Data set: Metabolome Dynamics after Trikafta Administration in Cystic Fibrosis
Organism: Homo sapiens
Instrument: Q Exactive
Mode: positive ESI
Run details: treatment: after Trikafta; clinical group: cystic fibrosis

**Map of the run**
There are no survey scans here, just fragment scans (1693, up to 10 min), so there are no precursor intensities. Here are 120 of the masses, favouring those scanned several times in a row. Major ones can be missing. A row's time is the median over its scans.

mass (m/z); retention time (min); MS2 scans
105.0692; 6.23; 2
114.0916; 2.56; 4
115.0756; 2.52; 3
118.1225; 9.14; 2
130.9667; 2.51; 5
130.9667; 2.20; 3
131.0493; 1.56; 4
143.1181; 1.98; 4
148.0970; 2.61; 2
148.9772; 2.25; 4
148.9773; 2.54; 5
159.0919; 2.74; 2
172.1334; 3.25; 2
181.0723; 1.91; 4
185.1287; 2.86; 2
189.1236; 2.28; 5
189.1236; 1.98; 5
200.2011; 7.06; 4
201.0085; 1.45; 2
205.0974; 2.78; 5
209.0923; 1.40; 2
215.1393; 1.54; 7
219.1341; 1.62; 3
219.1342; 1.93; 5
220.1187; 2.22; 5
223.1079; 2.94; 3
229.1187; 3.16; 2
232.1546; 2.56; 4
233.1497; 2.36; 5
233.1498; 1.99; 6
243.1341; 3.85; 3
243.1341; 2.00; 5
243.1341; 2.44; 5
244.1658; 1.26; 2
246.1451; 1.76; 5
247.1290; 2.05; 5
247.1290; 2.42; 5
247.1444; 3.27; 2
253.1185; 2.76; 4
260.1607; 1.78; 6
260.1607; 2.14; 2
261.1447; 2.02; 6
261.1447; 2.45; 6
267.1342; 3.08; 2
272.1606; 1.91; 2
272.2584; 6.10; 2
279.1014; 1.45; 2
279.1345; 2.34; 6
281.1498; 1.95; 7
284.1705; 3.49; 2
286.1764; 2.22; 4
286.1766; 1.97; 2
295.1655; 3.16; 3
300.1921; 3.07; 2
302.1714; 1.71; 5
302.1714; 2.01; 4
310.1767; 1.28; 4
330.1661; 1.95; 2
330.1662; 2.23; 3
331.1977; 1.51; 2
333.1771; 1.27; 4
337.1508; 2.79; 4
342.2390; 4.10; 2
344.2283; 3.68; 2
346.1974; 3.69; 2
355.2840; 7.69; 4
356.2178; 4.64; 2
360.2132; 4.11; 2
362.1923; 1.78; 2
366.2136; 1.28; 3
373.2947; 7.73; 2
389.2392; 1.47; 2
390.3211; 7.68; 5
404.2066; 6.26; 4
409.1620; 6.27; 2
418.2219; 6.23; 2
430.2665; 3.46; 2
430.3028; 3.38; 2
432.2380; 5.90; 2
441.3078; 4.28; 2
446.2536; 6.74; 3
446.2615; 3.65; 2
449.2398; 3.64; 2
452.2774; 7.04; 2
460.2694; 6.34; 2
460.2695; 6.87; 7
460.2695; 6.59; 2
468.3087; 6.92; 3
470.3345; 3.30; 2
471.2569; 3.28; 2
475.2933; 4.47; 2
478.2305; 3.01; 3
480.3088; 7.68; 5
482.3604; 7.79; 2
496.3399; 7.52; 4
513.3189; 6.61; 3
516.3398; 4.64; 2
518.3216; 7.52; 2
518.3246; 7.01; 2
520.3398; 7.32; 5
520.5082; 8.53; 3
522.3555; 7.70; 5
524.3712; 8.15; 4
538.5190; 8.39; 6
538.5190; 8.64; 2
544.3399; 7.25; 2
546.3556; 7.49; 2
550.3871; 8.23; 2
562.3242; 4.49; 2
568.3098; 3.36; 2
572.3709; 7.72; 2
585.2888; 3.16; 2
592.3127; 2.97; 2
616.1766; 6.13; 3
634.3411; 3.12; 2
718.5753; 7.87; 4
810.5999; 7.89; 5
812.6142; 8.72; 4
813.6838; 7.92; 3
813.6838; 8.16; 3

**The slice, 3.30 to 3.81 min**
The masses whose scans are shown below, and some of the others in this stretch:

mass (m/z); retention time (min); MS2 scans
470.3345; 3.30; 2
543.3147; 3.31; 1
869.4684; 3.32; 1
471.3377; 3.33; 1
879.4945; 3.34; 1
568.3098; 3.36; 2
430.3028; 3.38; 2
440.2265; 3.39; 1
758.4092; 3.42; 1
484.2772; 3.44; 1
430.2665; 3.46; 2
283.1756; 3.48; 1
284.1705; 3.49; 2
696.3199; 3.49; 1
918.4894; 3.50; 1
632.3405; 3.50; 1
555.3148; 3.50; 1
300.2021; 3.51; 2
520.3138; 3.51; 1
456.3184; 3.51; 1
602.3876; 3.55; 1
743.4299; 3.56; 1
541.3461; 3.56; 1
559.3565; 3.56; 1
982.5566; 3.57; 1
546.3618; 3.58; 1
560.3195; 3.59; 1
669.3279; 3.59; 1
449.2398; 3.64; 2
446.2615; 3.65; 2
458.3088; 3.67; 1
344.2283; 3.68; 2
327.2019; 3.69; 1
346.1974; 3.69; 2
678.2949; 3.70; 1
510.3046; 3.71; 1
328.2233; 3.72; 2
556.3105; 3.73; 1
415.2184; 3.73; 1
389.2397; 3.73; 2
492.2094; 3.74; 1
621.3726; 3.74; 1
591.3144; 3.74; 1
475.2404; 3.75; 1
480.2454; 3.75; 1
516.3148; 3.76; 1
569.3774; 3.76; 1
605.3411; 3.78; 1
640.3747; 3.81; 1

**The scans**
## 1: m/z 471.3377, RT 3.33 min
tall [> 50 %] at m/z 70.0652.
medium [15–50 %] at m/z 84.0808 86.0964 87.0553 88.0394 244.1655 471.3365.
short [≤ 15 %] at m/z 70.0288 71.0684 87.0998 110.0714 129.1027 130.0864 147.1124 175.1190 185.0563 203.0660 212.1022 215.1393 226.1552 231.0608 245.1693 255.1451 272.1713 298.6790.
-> Likely formula C23H43N5O5 ([M+H]+, ion C23H44N5O5+). What was isolated is the M+1 isotope of that ion.

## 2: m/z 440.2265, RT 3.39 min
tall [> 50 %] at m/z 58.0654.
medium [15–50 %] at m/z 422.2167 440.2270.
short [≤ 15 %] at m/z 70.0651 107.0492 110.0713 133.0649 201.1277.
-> [M+H]+ of C22H33NO8; a weak lead is CN(C)CC(c1ccc(OC2OC(C(=O)O)C(O)C(O)C2O)cc1)C1(O)CCCCC1 or something close to it.
Fragment ions: 58.0654 = C3H8N+ | 70.0651 = C4H8N+ | 107.0492 = C7H7O+ | 133.0649 = C9H9O+ | 201.1277 = C14H17O+ | 422.2167 = C22H32NO7+ loss of H2O | 440.2270 = C22H34NO8+ precursor

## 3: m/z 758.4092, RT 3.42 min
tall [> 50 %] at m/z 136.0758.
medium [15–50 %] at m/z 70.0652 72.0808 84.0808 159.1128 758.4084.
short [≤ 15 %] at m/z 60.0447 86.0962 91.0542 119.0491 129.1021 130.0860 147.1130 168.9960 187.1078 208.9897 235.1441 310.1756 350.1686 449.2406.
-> Low-mass fragments fit 159.1128 C7H15N2O2+, 147.1130 C6H15N2O2+, 136.0758 C8H10NO+, 130.0860 C6H12NO2+, 129.1021 C6H13N2O+, 91.0542 C7H7+, 84.0808 C5H10N+, 72.0808 C4H10N+, 70.0652 C4H8N+, 60.0447 C2H6NO+.

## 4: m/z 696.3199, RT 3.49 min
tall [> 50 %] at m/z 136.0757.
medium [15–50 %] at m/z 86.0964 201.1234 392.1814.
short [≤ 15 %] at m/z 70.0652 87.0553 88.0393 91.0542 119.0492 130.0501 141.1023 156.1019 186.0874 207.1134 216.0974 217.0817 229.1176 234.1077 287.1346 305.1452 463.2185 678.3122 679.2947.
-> Likely formula C30H45N7O12 ([M+H]+, ion C30H46N7O12+).
Fragment ions: 70.0652 = C4H8N+ | 86.0964 = C5H12N+ | 87.0553 = C3H7N2O+ | 91.0542 = C7H7+ | 119.0492 = C8H7O+ | 130.0501 = C5H8NO3+ | 136.0757 = C8H10NO+ | 156.1019 = C8H14NO2+ | 201.1234 = C9H17N2O3+ | 207.1134 = C11H15N2O2+ | 216.0974 = C8H14N3O4+ | 217.0817 = C8H13N2O5+ | 229.1176 = C10H17N2O4+ | 392.1814 = C19H26N3O6+ | 679.2947 = C30H43N6O12+ loss of NH3

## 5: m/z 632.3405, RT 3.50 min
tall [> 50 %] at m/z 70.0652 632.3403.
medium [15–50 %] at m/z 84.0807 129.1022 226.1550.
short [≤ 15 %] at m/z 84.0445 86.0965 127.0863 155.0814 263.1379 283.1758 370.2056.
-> Likely formula C30H45N7O8 ([M+H]+, ion C30H46N7O8+).
Ranked candidates for C30H45N7O8 [M+H]+: NCCCCC(NC(=O)C1CCCN1C(=O)CNC(=O)C(N)CO)C(=O)N1CCCC1C(=O)NC(Cc1ccccc1)C(=O)O (in silico) (0.18) | other (0.82)
Fragment ions: 70.0652 = C4H8N+ | 84.0807 = C5H10N+ | 86.0965 = C5H12N+ | 127.0863 = C6H11N2O+ | 129.1022 = C6H13N2O+ | 155.0814 = C7H11N2O2+ | 226.1550 = C11H20N3O2+ | 632.3403 = C30H46N7O8+ precursor

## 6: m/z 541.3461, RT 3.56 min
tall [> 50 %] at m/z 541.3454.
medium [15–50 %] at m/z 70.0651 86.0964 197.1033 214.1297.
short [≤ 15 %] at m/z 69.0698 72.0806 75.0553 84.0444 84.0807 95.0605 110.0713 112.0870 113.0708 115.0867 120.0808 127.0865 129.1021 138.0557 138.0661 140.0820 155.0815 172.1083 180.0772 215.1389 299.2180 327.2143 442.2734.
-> Low-mass fragments fit 155.0815 C7H11N2O2+, 140.0820 C6H10N3O+, 138.0661 C6H8N3O+, 129.1021 C6H13N2O+, 127.0865 C6H11N2O+, 115.0867 C5H11N2O+, 112.0870 C5H10N3+, 110.0713 C5H8N3+, 95.0605 C5H7N2+, 86.0964 C5H12N+, 84.0807 C5H10N+, 84.0444 C4H6NO+, 70.0651 C4H8N+.

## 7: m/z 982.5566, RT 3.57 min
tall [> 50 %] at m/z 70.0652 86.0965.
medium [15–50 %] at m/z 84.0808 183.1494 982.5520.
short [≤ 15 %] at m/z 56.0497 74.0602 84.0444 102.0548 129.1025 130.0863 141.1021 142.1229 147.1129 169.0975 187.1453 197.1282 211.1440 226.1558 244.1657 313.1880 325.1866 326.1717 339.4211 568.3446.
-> Tentative composition C44H76N11O14+.
Ranked candidates: CC(C)CC(N)C(=O)NC(C(=O)NC(CCC(=O)O)C(=O)NC(C)C(=O)N1CCCC1C(=O)NC(CC(C)C)C(=O)NC(CC(N)=O)C(=O)N1CCCC1C(=O)NC(CCCCN)C(=O)O)C(C)O as [M+H]+ (0.11) | CC(C)CC(N)C(=O)NC(CO)C(=O)NC(CO)C(=O)N1CCCC1C(=O)NC(C(=O)NC(C(=O)NC(CCCCN)C(=O)NC(CO)C(=O)NC(Cc1ccccc1)C(=O)O)C(C)O)C(C)C as [M+NH4]+ (0.07) | other (0.82)
Fragment ions: 70.0652 = C4H8N+ | 84.0444 = C4H6NO+ | 84.0808 = C5H10N+ | 86.0965 = C5H12N+ | 102.0548 = C4H8NO2+ | 129.1025 = C6H13N2O+ | 130.0863 = C6H12NO2+ | 141.1021 = C7H13N2O+ | 142.1229 = C8H16NO+ | 147.1129 = C6H15N2O2+ | 183.1494 = C10H19N2O+ | 197.1282 = C10H17N2O2+ | 211.1440 = C11H19N2O2+ | 226.1558 = C11H20N3O2+ | 244.1657 = C11H22N3O3+ | 982.5520 = C44H76N11O14+ precursor

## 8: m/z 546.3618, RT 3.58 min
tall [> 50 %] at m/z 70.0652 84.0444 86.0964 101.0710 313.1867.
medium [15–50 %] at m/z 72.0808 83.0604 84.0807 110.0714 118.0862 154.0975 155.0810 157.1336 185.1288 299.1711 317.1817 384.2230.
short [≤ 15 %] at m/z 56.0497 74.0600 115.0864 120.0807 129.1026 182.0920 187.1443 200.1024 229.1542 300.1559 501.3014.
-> Low-mass fragments fit 157.1336 C8H17N2O+, 154.0975 C7H12N3O+, 129.1026 C6H13N2O+, 120.0807 C8H10N+, 118.0862 C5H12NO2+, 115.0864 C5H11N2O+, 110.0714 C5H8N3+, 101.0710 C4H9N2O+, 86.0964 C5H12N+, 84.0807 C5H10N+, 84.0444 C4H6NO+, 83.0604 C4H7N2+, 74.0600 C3H8NO+, 72.0808 C4H10N+, 70.0652 C4H8N+, 56.0497 C3H6N+.

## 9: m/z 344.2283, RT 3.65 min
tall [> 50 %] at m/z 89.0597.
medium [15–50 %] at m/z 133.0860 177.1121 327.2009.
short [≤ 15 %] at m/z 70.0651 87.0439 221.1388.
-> [M+NH4]+ of C14H30O8: heptaethylene glycol, OCCOCCOCCOCCOCCOCCOCCO.
Ranked candidates for C14H30O8 [M+NH4]+: heptaethylene glycol, OCCOCCOCCOCCOCCOCCOCCO (0.95) | other (0.05)
Fragment ions: 89.0597 = C4H9O2+ (*CCOCCO) | 133.0860 = C6H13O3+ (*CCOCCOCCO) | 177.1121 = C8H17O4+ (*CCOCCOCCOCCO) | 327.2009 = C14H31O8+ loss of NH3

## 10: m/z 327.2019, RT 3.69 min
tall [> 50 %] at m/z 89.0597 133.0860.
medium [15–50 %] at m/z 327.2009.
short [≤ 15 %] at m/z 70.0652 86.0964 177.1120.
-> Elutes with scan 9, and the two masses fit one molecule, C14H30O8, as [M+NH4]+ there and [M+H]+ here. Without that clue: Candidate ion formulas, none certain: C15H27N4O4+, score 0.13. Low-mass fragments fit 133.0860 C6H13O3+, 89.0597 C4H9O2+, 86.0964 C5H12N+, 70.0652 C4H8N+.

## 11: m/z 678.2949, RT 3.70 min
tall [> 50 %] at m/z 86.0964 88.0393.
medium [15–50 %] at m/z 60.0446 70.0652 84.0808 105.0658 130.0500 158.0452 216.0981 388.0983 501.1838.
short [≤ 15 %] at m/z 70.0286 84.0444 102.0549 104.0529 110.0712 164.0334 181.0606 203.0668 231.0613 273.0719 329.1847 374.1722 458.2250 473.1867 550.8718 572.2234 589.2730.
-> Tentative composition C26H44N7O14+. Another ion of the same compound would help confirm this.
Fragment ions: 60.0446 = C2H6NO+ | 70.0286 = C3H4NO+ | 70.0652 = C4H8N+ | 84.0444 = C4H6NO+ | 84.0808 = C5H10N+ | 86.0964 = C5H12N+ | 88.0393 = C3H6NO2+ | 102.0549 = C4H8NO2+ | 105.0658 = C3H9N2O2+ | 110.0712 = C5H8N3+ | 130.0500 = C5H8NO3+ | 164.0334 = C8H6NO3+ | 181.0606 = C8H9N2O3+ | 216.0981 = C8H14N3O4+ | 231.0613 = C8H11N2O6+ | 388.0983 = C14H18N3O10+ | 501.1838 = C20H29N4O11+ | 589.2730 = C25H41N4O12+ loss of CH3N3O2

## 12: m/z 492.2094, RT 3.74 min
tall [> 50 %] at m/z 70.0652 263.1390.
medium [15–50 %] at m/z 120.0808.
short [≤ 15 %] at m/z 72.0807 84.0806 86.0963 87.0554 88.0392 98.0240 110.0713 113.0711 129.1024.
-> Ion formula C22H30N5O8+; adduct and structure open.
Fragment ions: 70.0652 = C4H8N+ | 84.0806 = C5H10N+ | 86.0963 = C5H12N+ | 88.0392 = C3H6NO2+ | 110.0713 = C5H8N3+ | 113.0711 = C5H9N2O+ | 120.0808 = C8H10N+ | 263.1390 = C14H19N2O3+

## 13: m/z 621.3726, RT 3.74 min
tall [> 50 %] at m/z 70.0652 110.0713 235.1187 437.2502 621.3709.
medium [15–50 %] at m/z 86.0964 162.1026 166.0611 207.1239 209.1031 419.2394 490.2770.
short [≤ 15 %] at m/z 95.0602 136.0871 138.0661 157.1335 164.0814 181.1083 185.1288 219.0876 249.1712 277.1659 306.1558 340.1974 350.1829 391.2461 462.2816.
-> Likely formula C29H48N8O7 ([M+H]+, ion C29H49N8O7+). Class: Polypeptides.
Fragment ions: 70.0652 = C4H8N+ | 86.0964 = C5H12N+ | 95.0602 = C5H7N2+ | 110.0713 = C5H8N3+ | 136.0871 = C7H10N3+ | 157.1335 = C8H17N2O+ | 162.1026 = C9H12N3+ | 166.0611 = C7H8N3O2+ | 181.1083 = C8H13N4O+ | 207.1239 = C10H15N4O+ | 209.1031 = C9H13N4O2+ | 235.1187 = C11H15N4O2+ | 340.1974 = C15H26N5O4+ | 350.1829 = C16H24N5O4+ | 419.2394 = C20H31N6O4+ | 437.2502 = C20H33N6O5+ | 490.2770 = C23H36N7O5+ | 621.3709 = C29H49N8O7+ precursor

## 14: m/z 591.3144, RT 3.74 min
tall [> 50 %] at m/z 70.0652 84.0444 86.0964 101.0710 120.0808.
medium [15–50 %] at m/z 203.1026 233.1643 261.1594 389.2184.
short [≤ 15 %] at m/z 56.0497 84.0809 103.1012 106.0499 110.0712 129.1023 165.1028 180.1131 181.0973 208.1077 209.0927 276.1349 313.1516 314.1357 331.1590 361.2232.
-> Likely formula C28H42N6O8 ([M+H]+, ion C28H43N6O8+). Class: Polypeptides.
Ranked candidates for C28H42N6O8 [M+H]+: CC(C)CC(N)C(=O)NC(Cc1ccccc1)C(=O)NC(CCC(N)=O)C(=O)N1CCCC1C(=O)NC(CO)C(=O)O (in silico) (0.13) | other (0.87)
Fragment ions: 56.0497 = C3H6N+ | 70.0652 = C4H8N+ | 84.0444 = C4H6NO+ | 84.0809 = C5H10N+ | 86.0964 = C5H12N+ | 101.0710 = C4H9N2O+ | 106.0499 = C3H8NO3+ | 110.0712 = C5H8N3+ | 120.0808 = C8H10N+ | 165.1028 = C9H13N2O+ | 180.1131 = C9H14N3O+ | 181.0973 = C9H13N2O2+ | 203.1026 = C8H15N2O4+ | 208.1077 = C10H14N3O2+ | 209.0927 = C10H13N2O3+ | 233.1643 = C14H21N2O+ | 261.1594 = C15H21N2O2+ | 276.1349 = C14H18N3O3+

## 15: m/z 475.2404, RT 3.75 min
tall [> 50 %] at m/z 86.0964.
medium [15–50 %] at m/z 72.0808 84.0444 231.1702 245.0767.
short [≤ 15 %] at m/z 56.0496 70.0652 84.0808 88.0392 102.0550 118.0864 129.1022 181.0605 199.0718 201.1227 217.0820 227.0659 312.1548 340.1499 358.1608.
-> Likely formula C20H34N4O9 ([M+H]+, ion C20H35N4O9+). Class: Polypeptides.
Fragment ions: 70.0652 = C4H8N+ | 72.0808 = C4H10N+ | 84.0444 = C4H6NO+ | 84.0808 = C5H10N+ | 86.0964 = C5H12N+ | 88.0392 = C3H6NO2+ | 102.0550 = C4H8NO2+ | 118.0864 = C5H12NO2+ | 129.1022 = C6H13N2O+ | 181.0605 = C8H9N2O3+ | 199.0718 = C8H11N2O4+ | 201.1227 = C9H17N2O3+ | 217.0820 = C8H13N2O5+ | 227.0659 = C9H11N2O5+ | 231.1702 = C11H23N2O3+ | 245.0767 = C9H13N2O6+ | 340.1499 = C15H22N3O6+ | 358.1608 = C15H24N3O7+

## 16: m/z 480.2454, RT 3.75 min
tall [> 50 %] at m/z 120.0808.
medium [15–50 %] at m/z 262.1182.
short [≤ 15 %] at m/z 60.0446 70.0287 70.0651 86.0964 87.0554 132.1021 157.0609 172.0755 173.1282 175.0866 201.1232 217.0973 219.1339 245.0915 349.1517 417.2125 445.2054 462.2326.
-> Likely formula C22H33N5O7 ([M+H]+, ion C22H34N5O7+).
Ranked candidates for C22H33N5O7 [M+H]+: CCC(C)C(NC(=O)C(CO)NC(=O)C(CC(N)=O)NC(=O)C(N)Cc1ccccc1)C(=O)O (in silico) (0.19) | CC(C)CC(NC(=O)C(CO)NC(=O)C(CC(N)=O)NC(=O)C(N)Cc1ccccc1)C(=O)O (in silico) (0.03) | other (0.78)
Fragment ions: 60.0446 = C2H6NO+ | 70.0651 = C4H8N+ | 86.0964 = C5H12N+ | 87.0554 = C3H7N2O+ | 120.0808 = C8H10N+ | 132.1021 = C6H14NO2+ | 157.0609 = C6H9N2O3+ | 172.0755 = C11H10NO+ | 173.1282 = C8H17N2O2+ | 201.1232 = C9H17N2O3+ | 217.0973 = C12H13N2O2+ | 219.1339 = C9H19N2O4+ | 245.0915 = C13H13N2O3+ | 262.1182 = C13H16N3O3+

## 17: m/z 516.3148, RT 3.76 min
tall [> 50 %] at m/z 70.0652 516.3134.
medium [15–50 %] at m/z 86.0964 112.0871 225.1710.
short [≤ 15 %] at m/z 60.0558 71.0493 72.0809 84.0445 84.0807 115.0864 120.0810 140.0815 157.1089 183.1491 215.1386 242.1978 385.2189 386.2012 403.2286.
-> Likely formula C22H41N7O7 ([M+H]+, ion C22H42N7O7+).
Fragment ions: 70.0652 = C4H8N+ | 71.0493 = C4H7O+ | 72.0809 = C4H10N+ | 84.0807 = C5H10N+ | 86.0964 = C5H12N+ | 112.0871 = C5H10N3+ | 115.0864 = C5H11N2O+ | 120.0810 = C8H10N+ | 140.0815 = C6H10N3O+ | 183.1491 = C10H19N2O+ | 215.1386 = C10H19N2O3+ | 225.1710 = C11H21N4O+ | 385.2189 = C16H29N6O5+ | 403.2286 = C16H31N6O6+ | 516.3134 = C22H42N7O7+ precursor

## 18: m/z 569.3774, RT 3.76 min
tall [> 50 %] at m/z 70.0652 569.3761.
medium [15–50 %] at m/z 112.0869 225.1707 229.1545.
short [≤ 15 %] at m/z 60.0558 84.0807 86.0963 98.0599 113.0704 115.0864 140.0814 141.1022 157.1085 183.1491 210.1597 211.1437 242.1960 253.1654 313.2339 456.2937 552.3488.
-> Likely formula C26H48N8O6 ([M+H]+, ion C26H49N8O6+).
Fragment ions: 70.0652 = C4H8N+ | 86.0963 = C5H12N+ | 98.0599 = C5H8NO+ | 112.0869 = C5H10N3+ | 115.0864 = C5H11N2O+ | 140.0814 = C6H10N3O+ | 157.1085 = C6H13N4O+ | 183.1491 = C10H19N2O+ | 210.1597 = C11H20N3O+ | 211.1437 = C11H19N2O2+ | 225.1707 = C11H21N4O+ | 229.1545 = C11H21N2O3+ | 569.3761 = C26H49N8O6+ precursor

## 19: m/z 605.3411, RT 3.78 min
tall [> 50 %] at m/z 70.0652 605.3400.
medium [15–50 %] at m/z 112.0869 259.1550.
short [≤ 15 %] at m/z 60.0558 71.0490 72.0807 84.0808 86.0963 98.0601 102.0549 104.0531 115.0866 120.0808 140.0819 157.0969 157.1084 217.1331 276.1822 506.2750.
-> Likely formula C28H44N8O7 ([M+H]+, ion C28H45N8O7+). Class: Polypeptides.
Ranked candidates for C28H44N8O7 [M+H]+: CC(C)C(NC(=O)C(CO)NC(=O)C1CCCN1C(=O)C(Cc1ccccc1)NC(=O)C(N)CCCNC(=N)N)C(=O)O (in silico) (0.21) | other (0.79)
Fragment ions: 70.0652 = C4H8N+ | 71.0490 = C4H7O+ | 84.0808 = C5H10N+ | 86.0963 = C5H12N+ | 112.0869 = C5H10N3+ | 115.0866 = C5H11N2O+ | 120.0808 = C8H10N+ | 140.0819 = C6H10N3O+ | 157.0969 = C7H13N2O2+ | 157.1084 = C6H13N4O+ | 217.1331 = C13H17N2O+ | 276.1822 = C14H22N5O+ | 605.3400 = C28H45N8O7+ precursor

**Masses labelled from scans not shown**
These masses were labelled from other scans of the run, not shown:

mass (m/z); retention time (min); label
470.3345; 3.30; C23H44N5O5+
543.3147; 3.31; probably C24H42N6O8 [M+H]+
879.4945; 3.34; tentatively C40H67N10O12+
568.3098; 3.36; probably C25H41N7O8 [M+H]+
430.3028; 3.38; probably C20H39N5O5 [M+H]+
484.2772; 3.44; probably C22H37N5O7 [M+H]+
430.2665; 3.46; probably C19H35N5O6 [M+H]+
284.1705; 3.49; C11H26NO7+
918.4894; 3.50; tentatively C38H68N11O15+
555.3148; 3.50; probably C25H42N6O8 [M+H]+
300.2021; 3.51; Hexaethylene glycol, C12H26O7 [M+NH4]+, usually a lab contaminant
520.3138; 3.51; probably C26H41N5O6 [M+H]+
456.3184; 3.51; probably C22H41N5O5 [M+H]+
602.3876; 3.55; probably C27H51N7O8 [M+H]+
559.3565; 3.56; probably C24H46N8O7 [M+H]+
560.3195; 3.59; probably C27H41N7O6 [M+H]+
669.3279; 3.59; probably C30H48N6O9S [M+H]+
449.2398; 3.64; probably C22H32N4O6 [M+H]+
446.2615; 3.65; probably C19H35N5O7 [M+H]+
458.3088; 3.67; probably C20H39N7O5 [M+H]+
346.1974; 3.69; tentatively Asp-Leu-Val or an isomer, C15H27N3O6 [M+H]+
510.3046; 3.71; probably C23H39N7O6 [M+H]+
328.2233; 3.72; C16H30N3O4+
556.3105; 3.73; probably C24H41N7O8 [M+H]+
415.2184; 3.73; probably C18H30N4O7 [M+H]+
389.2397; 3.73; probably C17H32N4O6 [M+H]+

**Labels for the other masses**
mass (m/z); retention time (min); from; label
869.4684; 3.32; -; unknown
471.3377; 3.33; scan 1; perhaps an isotope peak of C23H44N5O5+
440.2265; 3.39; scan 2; tentatively CN(C)CC(c1ccc(OC2OC(C(=O)O)C(O)C(O)C2O)cc1)C1(O)CCCCC1 or an isomer, C22H33NO8 [M+H]+
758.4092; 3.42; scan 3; unknown
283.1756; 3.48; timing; probably [M+H]+ of the molecule that gives 300.2021 (Hexaethylene glycol), usually a lab contaminant
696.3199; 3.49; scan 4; probably C30H45N7O12 [M+H]+
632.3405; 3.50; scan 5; probably C30H45N7O8 [M+H]+
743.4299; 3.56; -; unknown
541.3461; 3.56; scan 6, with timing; probably [M+H-H2O]+ of the molecule that gives 559.3565 (C24H46N8O7)
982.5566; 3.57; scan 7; tentatively C44H76N11O14+
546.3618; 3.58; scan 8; unknown
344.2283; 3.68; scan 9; heptaethylene glycol, C14H30O8 [M+NH4]+, usually a lab contaminant
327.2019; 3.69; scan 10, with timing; probably [M+H]+ of the molecule that gives 344.2283 (heptaethylene glycol), usually a lab contaminant
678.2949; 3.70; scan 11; tentatively C26H44N7O14+
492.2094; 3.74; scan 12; C22H30N5O8+
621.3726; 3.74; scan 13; probably C29H48N8O7 [M+H]+
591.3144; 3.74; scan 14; probably C28H42N6O8 [M+H]+
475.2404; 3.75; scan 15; probably C20H34N4O9 [M+H]+
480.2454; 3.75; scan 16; probably C22H33N5O7 [M+H]+
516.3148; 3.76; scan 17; probably C22H41N7O7 [M+H]+
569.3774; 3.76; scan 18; probably C26H48N8O6 [M+H]+
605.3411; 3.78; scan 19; probably C28H44N8O7 [M+H]+
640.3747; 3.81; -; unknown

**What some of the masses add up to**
- At 3.51 min, 2 masses probably come from one molecule, Hexaethylene glycol (C12H26O7), usually a lab contaminant: 300.2021 [M+NH4]+ and 283.1756 [M+H]+.
- At 3.56 min, 2 masses probably come from one molecule, C24H46N8O7: 559.3565 [M+H]+ and 541.3461 [M+H-H2O]+.
- At 3.68 min, 2 masses probably come from one molecule, heptaethylene glycol (C14H30O8), usually a lab contaminant: 344.2283 [M+NH4]+ and 327.2019 [M+H]+.